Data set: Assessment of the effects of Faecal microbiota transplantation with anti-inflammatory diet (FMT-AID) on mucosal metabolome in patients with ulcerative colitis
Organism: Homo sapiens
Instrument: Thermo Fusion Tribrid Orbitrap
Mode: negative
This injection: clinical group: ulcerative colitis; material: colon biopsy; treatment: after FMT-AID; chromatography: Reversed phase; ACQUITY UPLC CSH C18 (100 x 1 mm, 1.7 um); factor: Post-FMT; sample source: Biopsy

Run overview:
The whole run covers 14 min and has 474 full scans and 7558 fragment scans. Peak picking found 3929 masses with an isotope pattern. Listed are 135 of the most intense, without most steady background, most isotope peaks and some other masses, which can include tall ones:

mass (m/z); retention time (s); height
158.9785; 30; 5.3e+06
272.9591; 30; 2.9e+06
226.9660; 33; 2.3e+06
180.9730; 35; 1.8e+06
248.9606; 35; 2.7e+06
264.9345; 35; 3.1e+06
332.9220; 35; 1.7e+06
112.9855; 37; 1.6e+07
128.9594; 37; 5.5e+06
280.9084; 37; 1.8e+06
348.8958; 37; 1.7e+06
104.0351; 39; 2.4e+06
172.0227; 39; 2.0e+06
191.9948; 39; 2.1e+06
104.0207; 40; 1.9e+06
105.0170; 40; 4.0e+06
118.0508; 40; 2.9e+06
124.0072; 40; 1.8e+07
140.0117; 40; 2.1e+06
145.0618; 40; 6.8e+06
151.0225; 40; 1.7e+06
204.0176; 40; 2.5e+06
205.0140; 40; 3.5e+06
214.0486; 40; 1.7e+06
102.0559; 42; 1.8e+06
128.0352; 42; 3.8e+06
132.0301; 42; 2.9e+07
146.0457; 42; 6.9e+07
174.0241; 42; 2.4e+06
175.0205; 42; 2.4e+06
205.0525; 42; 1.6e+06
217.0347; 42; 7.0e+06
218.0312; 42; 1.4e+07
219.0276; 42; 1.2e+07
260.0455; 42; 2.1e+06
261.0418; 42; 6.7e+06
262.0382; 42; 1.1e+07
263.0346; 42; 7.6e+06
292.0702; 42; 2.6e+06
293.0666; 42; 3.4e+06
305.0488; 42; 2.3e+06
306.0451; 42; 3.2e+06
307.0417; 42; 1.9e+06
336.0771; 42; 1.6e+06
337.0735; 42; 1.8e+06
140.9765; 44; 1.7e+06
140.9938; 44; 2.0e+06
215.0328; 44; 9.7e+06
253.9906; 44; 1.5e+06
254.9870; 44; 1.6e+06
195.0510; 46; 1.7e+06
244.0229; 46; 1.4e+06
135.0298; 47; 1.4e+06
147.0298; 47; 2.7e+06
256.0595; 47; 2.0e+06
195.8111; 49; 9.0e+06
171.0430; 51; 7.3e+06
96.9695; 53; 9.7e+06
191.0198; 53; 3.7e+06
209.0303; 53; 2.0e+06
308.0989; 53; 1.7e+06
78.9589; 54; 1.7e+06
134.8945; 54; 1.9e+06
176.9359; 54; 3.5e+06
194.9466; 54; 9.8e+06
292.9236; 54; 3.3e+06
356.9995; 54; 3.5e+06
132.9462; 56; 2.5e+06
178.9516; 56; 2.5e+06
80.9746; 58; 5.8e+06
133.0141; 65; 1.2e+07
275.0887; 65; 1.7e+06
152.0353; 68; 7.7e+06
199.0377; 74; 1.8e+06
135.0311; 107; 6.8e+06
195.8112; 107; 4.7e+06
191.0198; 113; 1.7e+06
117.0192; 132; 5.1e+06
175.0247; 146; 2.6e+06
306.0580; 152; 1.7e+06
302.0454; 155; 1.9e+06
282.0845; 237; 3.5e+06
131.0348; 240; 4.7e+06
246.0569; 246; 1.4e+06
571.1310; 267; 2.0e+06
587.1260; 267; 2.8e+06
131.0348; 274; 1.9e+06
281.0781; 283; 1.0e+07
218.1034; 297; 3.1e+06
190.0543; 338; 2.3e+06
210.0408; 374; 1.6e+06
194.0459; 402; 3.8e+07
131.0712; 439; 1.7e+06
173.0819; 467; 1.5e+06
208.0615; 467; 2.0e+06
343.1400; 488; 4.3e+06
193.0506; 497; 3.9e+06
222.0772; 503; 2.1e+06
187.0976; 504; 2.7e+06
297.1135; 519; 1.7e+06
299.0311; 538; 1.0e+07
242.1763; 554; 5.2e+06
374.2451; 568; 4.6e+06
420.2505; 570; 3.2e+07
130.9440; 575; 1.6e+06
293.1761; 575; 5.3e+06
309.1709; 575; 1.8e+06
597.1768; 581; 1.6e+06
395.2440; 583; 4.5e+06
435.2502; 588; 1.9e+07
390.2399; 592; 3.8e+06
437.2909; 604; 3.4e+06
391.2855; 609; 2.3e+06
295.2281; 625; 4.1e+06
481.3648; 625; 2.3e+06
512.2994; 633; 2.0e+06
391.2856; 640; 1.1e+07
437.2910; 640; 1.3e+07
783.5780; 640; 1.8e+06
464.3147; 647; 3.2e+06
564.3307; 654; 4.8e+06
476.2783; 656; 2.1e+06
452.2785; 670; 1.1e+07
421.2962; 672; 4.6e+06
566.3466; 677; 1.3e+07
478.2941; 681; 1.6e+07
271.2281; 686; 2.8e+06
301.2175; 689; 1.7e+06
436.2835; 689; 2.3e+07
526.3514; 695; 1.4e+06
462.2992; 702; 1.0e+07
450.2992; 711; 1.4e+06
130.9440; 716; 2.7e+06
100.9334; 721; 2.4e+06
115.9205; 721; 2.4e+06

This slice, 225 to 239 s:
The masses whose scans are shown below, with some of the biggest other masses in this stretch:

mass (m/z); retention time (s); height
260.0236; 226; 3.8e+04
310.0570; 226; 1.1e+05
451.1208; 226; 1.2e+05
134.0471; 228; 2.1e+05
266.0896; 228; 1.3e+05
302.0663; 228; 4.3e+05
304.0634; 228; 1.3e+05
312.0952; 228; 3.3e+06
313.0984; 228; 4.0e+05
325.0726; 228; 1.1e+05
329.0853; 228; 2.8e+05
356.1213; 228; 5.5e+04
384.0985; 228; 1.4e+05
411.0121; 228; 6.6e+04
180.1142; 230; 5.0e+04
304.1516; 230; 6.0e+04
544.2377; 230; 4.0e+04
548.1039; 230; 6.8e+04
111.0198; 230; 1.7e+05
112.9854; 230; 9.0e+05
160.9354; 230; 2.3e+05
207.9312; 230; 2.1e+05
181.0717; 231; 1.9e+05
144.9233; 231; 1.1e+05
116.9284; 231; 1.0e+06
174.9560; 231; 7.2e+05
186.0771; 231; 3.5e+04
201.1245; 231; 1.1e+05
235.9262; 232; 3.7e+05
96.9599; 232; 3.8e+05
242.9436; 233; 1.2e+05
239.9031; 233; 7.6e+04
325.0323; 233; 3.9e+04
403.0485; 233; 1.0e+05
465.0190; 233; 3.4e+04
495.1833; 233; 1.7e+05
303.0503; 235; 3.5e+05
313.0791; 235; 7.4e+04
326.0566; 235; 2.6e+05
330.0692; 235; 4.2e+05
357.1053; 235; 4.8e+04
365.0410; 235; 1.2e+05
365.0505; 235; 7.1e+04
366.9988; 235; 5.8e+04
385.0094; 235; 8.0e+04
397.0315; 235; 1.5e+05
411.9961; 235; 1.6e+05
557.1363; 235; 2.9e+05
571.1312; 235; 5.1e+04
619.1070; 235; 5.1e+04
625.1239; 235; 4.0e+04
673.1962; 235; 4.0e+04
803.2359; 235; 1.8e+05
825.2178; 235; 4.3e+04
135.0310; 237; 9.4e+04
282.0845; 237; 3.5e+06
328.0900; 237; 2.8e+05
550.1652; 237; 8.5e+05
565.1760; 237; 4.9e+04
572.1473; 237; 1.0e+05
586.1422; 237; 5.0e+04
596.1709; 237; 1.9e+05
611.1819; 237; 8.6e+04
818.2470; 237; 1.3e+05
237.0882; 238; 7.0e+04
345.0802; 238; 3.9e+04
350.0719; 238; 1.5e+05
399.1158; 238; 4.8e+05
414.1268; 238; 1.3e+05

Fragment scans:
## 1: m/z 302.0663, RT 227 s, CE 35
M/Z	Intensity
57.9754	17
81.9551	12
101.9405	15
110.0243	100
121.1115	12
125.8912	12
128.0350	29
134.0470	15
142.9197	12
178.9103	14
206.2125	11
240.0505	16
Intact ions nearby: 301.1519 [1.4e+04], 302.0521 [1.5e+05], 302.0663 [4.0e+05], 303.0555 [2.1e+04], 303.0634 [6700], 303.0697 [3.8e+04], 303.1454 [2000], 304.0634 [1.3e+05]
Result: Ion formula probably C10H13ClN5O4-. Another ion of the same compound would help confirm this.
Peak formulas, by exact mass:
  134.0470 = C5H4N5-
  128.0350 = C5H6NO3-
  110.0243 = C5H4NO2-

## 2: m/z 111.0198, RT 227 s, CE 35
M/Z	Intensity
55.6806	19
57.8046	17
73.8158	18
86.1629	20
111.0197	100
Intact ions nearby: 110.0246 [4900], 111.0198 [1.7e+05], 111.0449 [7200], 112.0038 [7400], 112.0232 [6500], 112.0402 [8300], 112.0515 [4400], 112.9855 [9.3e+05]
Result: The ion is C4H3N2O2-. Possibly formed in the source.

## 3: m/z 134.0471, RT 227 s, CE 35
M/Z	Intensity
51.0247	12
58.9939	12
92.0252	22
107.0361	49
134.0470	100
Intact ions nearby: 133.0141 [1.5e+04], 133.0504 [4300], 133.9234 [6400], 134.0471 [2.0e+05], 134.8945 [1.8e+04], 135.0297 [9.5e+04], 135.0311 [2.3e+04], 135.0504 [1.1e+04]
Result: Comes out with scan 1, which has this ion among its fragments, so it may be a piece broken off in the ion source. From this scan alone: The ion is C5H4N5-. Possibly formed in the source.
Peak formulas, by exact mass:
  134.0470 = C5H4N5- precursor
  107.0361 = C4H3N4- loss of HCN
  92.0252 = C4H2N3- loss of CH2N2

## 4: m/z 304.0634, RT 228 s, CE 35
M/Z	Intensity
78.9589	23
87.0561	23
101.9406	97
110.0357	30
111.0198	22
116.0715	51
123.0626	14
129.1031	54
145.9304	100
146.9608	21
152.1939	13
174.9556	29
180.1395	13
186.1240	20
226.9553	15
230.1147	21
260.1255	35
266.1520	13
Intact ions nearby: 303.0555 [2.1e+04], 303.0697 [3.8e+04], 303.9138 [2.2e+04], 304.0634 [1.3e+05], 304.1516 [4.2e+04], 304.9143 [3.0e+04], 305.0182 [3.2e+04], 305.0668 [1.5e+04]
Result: No annotation.

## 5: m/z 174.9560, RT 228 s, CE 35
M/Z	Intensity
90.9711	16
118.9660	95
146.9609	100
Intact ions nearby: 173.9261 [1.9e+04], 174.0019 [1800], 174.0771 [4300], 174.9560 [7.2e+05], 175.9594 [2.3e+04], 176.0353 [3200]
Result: Probably not a sample metabolite as such: calcium adduct ion, CaC3H3O6-.

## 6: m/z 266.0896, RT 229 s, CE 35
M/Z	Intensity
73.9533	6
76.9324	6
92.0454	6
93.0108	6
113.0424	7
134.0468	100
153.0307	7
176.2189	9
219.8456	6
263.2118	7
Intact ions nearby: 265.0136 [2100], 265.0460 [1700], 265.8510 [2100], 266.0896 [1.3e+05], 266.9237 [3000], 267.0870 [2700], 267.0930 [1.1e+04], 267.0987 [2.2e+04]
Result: Comes out with scan 1, and together they fit one molecule, C10H13N5O4, as [M+Cl]- there and [M-H]- here. Tentatively Adenosine, Nc1ncnc2c1ncn2C1OC(CO)C(O)C1O (C10H13N5O4, [M-H]-).
Possible structures for C10H13N5O4 [M-H]- (probability):
  Adenosine, Nc1ncnc2c1ncn2C1OC(CO)C(O)C1O (52%)
  something else (48%)
Peak formulas, by exact mass:
  153.0307 = C6H5N2O3-
  134.0468 = C5H4N5-

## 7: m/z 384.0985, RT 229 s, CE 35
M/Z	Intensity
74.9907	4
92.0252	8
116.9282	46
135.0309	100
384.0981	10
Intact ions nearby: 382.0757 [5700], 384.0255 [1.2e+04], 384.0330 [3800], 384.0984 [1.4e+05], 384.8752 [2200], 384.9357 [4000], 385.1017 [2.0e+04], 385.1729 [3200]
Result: Tentatively NC(CCSCC1OC(n2cnc3c(O)ncnc32)C(O)C1O)C(=O)O (C14H19N5O6S, [M-H]-).
Possible structures for C14H19N5O6S [M-H]- (probability):
  NC(CCSCC1OC(n2cnc3c(O)ncnc32)C(O)C1O)C(=O)O (56%)
  something else (44%)
Peak formulas, by exact mass:
  384.0981 = C14H18N5O6S- precursor
  135.0309 = C5H3N4O-
  92.0252 = C4H2N3-
  74.9907 = C2H3OS-

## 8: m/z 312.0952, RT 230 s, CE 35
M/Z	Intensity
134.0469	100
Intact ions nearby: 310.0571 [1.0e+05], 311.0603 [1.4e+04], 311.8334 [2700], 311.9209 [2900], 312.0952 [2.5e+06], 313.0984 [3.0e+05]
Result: Comes out with scan 6, and together they fit one molecule, C10H13N5O4, as [M-H]- there and [M+HCOO]- here. Tentatively Adenosine, Nc1ncnc2c1ncn2C1OC(CO)C(O)C1O (C10H13N5O4, [M+HCOO]-).
Possible structures for C10H13N5O4 [M+HCOO]- (probability):
  Adenosine, Nc1ncnc2c1ncn2C1OC(CO)C(O)C1O (64%)
  something else (36%)
Peak formulas, by exact mass:
  134.0469 = C5H4N5-

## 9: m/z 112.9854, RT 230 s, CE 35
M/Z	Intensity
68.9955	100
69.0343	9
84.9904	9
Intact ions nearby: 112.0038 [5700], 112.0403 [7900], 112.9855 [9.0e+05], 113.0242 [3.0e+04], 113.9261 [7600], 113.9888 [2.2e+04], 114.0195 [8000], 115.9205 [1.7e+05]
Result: [M-H]- of C2HF3O2, probably Trifluoroacetic acid, O=C(O)C(F)(F)F. Likely class: Carboxylic acids and derivatives.
Possible structures for C2HF3O2 [M-H]- (probability):
  Trifluoroacetic acid, O=C(O)C(F)(F)F (81%)
  something else (19%)
Peak formulas, by exact mass:
  84.9904 = CF3O- loss of CO
  68.9955 = CF3- loss of CO2

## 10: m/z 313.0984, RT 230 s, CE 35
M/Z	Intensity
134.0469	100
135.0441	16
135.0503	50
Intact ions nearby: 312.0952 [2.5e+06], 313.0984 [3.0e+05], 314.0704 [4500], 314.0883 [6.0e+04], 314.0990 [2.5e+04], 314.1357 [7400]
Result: [M+HCOO]- of C10H13N5O4, probably Adenosine, Nc1ncnc2c1ncn2C1OC(CO)C(O)C1O. Likely class: Purine nucleosides. The selected precursor is its M+1 isotope peak.

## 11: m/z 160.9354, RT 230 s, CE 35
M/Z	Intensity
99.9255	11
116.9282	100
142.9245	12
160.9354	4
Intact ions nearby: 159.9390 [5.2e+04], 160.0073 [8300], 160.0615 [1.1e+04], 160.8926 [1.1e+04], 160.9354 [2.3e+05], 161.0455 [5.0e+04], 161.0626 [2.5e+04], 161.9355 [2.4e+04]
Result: Likely inorganic or metal-containing ion.

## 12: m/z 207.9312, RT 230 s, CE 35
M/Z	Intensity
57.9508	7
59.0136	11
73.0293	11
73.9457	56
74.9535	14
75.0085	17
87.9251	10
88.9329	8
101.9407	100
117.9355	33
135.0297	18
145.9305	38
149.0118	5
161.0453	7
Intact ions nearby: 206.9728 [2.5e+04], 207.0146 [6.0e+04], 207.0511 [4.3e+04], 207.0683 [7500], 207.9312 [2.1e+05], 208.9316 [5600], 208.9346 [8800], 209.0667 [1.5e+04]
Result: Likely inorganic or metal-containing ion.

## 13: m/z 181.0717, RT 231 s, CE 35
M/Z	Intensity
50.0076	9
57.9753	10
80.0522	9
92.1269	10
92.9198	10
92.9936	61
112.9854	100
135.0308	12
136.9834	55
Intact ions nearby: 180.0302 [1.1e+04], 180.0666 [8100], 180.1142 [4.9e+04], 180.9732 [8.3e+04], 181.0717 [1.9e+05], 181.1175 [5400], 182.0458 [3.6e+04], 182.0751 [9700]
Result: Ion formula probably C6H13O6-. Some main peaks are unassigned, so the spectrum may be mixed.

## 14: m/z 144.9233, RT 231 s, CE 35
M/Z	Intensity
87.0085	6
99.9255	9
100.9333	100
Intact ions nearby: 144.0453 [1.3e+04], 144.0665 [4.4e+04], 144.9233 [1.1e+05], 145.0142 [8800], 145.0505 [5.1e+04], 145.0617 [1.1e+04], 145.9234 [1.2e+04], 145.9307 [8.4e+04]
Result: Likely inorganic or metal-containing ion.

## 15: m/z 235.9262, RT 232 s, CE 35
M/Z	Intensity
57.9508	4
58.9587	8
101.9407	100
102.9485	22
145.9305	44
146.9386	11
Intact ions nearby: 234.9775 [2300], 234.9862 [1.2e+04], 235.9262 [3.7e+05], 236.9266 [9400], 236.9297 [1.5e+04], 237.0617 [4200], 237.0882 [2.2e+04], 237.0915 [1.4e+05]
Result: Likely inorganic or metal-containing ion.

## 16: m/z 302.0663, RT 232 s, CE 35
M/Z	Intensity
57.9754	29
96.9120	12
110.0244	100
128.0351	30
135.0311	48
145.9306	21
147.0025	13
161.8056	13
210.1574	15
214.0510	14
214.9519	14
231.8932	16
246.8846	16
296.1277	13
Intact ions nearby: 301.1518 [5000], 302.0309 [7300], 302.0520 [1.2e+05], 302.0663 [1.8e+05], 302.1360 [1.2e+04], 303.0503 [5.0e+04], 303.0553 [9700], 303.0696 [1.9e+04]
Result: Elutes with scan 6, and together they fit one molecule, C10H13N5O4, as [M-H]- there and [M+Cl]- here. [M+Cl]- of C10H13N5O4; a weak lead is Adenosine, Nc1ncnc2c1ncn2C1OC(CO)C(O)C1O or something close to it. Another ion of the same compound would help confirm this.
Peak formulas, by exact mass:
  214.0510 = C9H11ClN2O2-•
  135.0311 = C5H3N4O-
  128.0351 = C5H6NO3-
  110.0244 = C5H4NO2-

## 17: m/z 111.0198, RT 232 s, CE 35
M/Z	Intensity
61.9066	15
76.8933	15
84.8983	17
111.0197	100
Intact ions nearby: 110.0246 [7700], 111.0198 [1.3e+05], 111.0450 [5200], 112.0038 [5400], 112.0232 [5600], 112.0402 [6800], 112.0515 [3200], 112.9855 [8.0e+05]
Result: Ion formula probably C4H3N2O2-. Possibly formed in the source.

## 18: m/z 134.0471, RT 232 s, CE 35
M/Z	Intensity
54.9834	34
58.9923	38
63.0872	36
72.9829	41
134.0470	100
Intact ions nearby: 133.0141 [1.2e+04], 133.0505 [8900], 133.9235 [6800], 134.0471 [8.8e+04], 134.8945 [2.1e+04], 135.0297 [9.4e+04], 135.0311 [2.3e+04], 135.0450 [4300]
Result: Comes out with scan 6, which has this ion among its fragments, so it may be a piece broken off in the ion source. Going by this scan only: Ion formula probably C5H4N5-. A better scan would help confirm this. Some main peaks are unassigned, so the spectrum may be mixed.

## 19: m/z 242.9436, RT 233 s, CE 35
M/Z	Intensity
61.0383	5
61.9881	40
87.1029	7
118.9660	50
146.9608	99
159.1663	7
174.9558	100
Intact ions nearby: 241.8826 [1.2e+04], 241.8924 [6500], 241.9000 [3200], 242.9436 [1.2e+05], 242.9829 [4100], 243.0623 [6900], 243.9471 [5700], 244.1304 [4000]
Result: Likely inorganic or metal-containing ion. A better scan would help confirm this.

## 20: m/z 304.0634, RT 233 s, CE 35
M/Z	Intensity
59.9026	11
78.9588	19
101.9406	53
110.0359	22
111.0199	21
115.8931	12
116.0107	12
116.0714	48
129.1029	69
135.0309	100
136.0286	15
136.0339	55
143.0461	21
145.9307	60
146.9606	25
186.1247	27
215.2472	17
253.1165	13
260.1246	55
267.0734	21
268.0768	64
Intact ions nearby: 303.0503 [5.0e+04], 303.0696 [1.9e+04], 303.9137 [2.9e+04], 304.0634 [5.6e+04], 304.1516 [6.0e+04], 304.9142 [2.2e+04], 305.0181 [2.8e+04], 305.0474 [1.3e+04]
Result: Likely inorganic or metal-containing ion. A better scan would help confirm this. The spectrum may be mixed.

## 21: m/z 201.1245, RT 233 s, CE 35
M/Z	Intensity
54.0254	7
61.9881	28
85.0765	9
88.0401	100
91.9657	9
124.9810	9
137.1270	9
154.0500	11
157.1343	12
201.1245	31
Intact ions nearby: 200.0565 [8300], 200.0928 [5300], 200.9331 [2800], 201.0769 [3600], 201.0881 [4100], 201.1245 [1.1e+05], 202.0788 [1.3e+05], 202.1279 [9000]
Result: The ion is C9H17N2O3-. Likely class: Carboxylic acids and derivatives.
Peak formulas, by exact mass:
  201.1245 = C9H17N2O3- precursor
  157.1343 = C8H17N2O- loss of CO2
  88.0401 = C3H6NO2-
  85.0765 = C4H9N2-

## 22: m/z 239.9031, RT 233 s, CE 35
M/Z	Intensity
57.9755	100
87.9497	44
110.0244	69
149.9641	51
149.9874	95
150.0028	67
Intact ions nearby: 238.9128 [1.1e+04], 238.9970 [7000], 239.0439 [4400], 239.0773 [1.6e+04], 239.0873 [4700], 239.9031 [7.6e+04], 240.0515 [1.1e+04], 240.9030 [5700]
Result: Likely inorganic or metal-containing ion. A better scan would help confirm this.

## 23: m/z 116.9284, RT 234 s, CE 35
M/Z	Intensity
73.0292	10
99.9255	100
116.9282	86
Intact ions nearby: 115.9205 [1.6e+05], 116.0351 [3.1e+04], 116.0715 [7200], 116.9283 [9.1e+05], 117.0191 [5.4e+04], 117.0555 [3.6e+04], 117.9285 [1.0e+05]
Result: Likely inorganic or metal-containing ion.

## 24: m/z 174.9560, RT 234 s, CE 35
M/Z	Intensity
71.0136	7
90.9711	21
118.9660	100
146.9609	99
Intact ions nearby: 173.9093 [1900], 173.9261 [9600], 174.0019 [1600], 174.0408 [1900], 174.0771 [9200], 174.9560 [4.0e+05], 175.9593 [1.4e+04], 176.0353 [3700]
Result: Probably not a sample metabolite as such: calcium adduct ion, CaC3H3O6-.

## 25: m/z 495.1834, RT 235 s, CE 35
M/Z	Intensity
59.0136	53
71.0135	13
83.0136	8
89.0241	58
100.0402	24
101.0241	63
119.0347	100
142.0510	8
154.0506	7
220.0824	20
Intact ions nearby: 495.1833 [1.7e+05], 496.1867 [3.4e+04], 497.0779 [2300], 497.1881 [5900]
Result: The ion is C19H31N2O13-. Likely class: Organooxygen compounds.
Peak formulas, by exact mass:
  220.0824 = C8H14NO6-
  154.0506 = C7H8NO3-
  142.0510 = C6H8NO3-
  119.0347 = C4H7O4-
  101.0241 = C4H5O3-
  100.0402 = C4H6NO2-
  89.0241 = C3H5O3-
  83.0136 = C4H3O2-
  71.0135 = C3H3O2-
  59.0136 = C2H3O2-

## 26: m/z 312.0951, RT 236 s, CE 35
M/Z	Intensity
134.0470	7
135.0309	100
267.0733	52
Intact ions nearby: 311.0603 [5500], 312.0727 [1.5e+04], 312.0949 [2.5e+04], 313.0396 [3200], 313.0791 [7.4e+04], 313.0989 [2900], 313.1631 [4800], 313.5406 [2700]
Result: Comes out with scan 6, and the two masses fit one molecule, C10H13N5O4, as [M-H]- there and [M+HCOO]- here. So this ion is probably C11H14N5O6-.
Peak formulas, by exact mass:
  267.0733 = C10H11N4O5- loss of CH3NO
  135.0309 = C5H3N4O-
  134.0470 = C5H4N5-

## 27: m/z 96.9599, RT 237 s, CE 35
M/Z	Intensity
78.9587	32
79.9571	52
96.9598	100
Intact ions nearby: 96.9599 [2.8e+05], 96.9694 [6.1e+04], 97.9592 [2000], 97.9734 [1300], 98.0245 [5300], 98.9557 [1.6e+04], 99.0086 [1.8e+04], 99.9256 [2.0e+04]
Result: Likely inorganic or metal-containing ion.

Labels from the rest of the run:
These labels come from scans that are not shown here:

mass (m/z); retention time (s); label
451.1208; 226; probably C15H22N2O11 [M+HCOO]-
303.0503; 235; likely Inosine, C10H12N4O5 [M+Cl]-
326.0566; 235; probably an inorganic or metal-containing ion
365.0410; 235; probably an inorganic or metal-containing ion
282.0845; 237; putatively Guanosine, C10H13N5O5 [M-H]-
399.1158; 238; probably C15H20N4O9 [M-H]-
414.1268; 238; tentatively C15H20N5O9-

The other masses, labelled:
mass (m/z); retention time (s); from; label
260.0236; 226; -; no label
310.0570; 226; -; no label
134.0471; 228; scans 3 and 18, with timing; C5H4N5-, probably an in-source fragment of the molecule that gives 312.0952 (tentatively Adenosine)
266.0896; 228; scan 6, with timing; probably [M-H]- of the molecule that gives 312.0952 (tentatively Adenosine)
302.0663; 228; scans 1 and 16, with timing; probably [M+Cl]- of the molecule that gives 312.0952 (tentatively Adenosine)
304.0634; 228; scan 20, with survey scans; probably an isotope peak of 302.0663
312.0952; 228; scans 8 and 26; tentatively Adenosine, C10H13N5O4 [M+HCOO]-
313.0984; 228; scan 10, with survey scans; probably an isotope peak of 312.0952
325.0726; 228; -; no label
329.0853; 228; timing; probably [M+NO3]- of the molecule that gives 312.0952 (tentatively Adenosine)
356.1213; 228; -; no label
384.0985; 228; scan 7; tentatively NC(CCSCC1OC(n2cnc3c(O)ncnc32)C(O)C1O)C(=O)O, C14H19N5O6S [M-H]-
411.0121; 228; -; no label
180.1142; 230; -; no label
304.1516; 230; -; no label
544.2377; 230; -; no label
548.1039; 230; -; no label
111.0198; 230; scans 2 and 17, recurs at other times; probably C4H3N2O2- (perhaps background, or a peak's tail)
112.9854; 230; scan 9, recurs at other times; likely Trifluoroacetic acid, C2HF3O2 [M-H]-, usually a lab contaminant (perhaps background, or a peak's tail)
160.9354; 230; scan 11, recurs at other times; probably an inorganic or metal-containing ion (perhaps background, or a peak's tail)
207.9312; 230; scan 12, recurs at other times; probably an inorganic or metal-containing ion (perhaps background, or a peak's tail)
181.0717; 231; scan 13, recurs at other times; tentatively C6H13O6- (the spectrum may be mixed) (perhaps background, or a peak's tail)
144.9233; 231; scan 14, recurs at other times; probably an inorganic or metal-containing ion (perhaps background, or a peak's tail)
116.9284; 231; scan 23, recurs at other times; probably an inorganic or metal-containing ion (perhaps background, or a peak's tail)
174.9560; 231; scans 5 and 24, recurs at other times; probably a calcium adduct ion (perhaps background, or a peak's tail)
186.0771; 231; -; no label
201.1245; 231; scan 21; C9H17N2O3-
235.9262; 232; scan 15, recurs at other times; probably an inorganic or metal-containing ion (perhaps background, or a peak's tail)
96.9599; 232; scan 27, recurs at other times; probably an inorganic or metal-containing ion (perhaps background, or a peak's tail)
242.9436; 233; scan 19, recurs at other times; probably an inorganic or metal-containing ion (perhaps background, or a peak's tail)
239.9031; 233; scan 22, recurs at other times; probably an inorganic or metal-containing ion (perhaps background, or a peak's tail)
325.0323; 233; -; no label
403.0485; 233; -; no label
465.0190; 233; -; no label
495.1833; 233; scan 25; C19H31N2O13-
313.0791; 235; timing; probably [M+HCOO]- of the molecule that gives 303.0503 (likely Inosine)
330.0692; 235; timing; probably [M+NO3]- of the molecule that gives 303.0503 (likely Inosine)
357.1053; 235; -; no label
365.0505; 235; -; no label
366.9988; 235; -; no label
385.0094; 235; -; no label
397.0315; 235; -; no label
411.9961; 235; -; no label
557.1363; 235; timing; probably [2M+Na-2H]- of the molecule that gives 303.0503 (likely Inosine)
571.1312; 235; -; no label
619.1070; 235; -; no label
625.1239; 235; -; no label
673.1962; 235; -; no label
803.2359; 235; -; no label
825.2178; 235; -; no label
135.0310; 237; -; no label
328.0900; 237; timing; probably [M+HCOO]- of the molecule that gives 282.0845 (putatively Guanosine)
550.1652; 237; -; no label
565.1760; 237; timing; probably [2M-H]- of the molecule that gives 282.0845 (putatively Guanosine)
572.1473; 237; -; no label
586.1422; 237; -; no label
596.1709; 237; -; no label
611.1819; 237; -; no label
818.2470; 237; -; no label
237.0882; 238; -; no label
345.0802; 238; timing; probably [M+NO3]- of the molecule that gives 282.0845 (putatively Guanosine)
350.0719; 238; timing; probably [M-H+HCOONa]- of the molecule that gives 282.0845 (putatively Guanosine)

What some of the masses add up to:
- At 228 s, 5 masses probably come from one molecule, tentatively Adenosine (C10H13N5O4): 312.0952 [M+HCOO]-, 266.0896 [M-H]-, 302.0663 [M+Cl]-, 329.0853 [M+NO3]- and 134.0471 fragment.
- At 235 s, 4 masses probably come from one molecule, likely Inosine (C10H12N4O5): 303.0503 [M+Cl]-, 313.0791 [M+HCOO]-, 330.0692 [M+NO3]- and 557.1363 [2M+Na-2H]-.
- At 237 s, 5 masses probably come from one molecule, putatively Guanosine (C10H13N5O5): 282.0845 [M-H]-, 328.0900 [M+HCOO]-, 345.0802 [M+NO3]-, 350.0719 [M-H+HCOONa]- and 565.1760 [2M-H]-.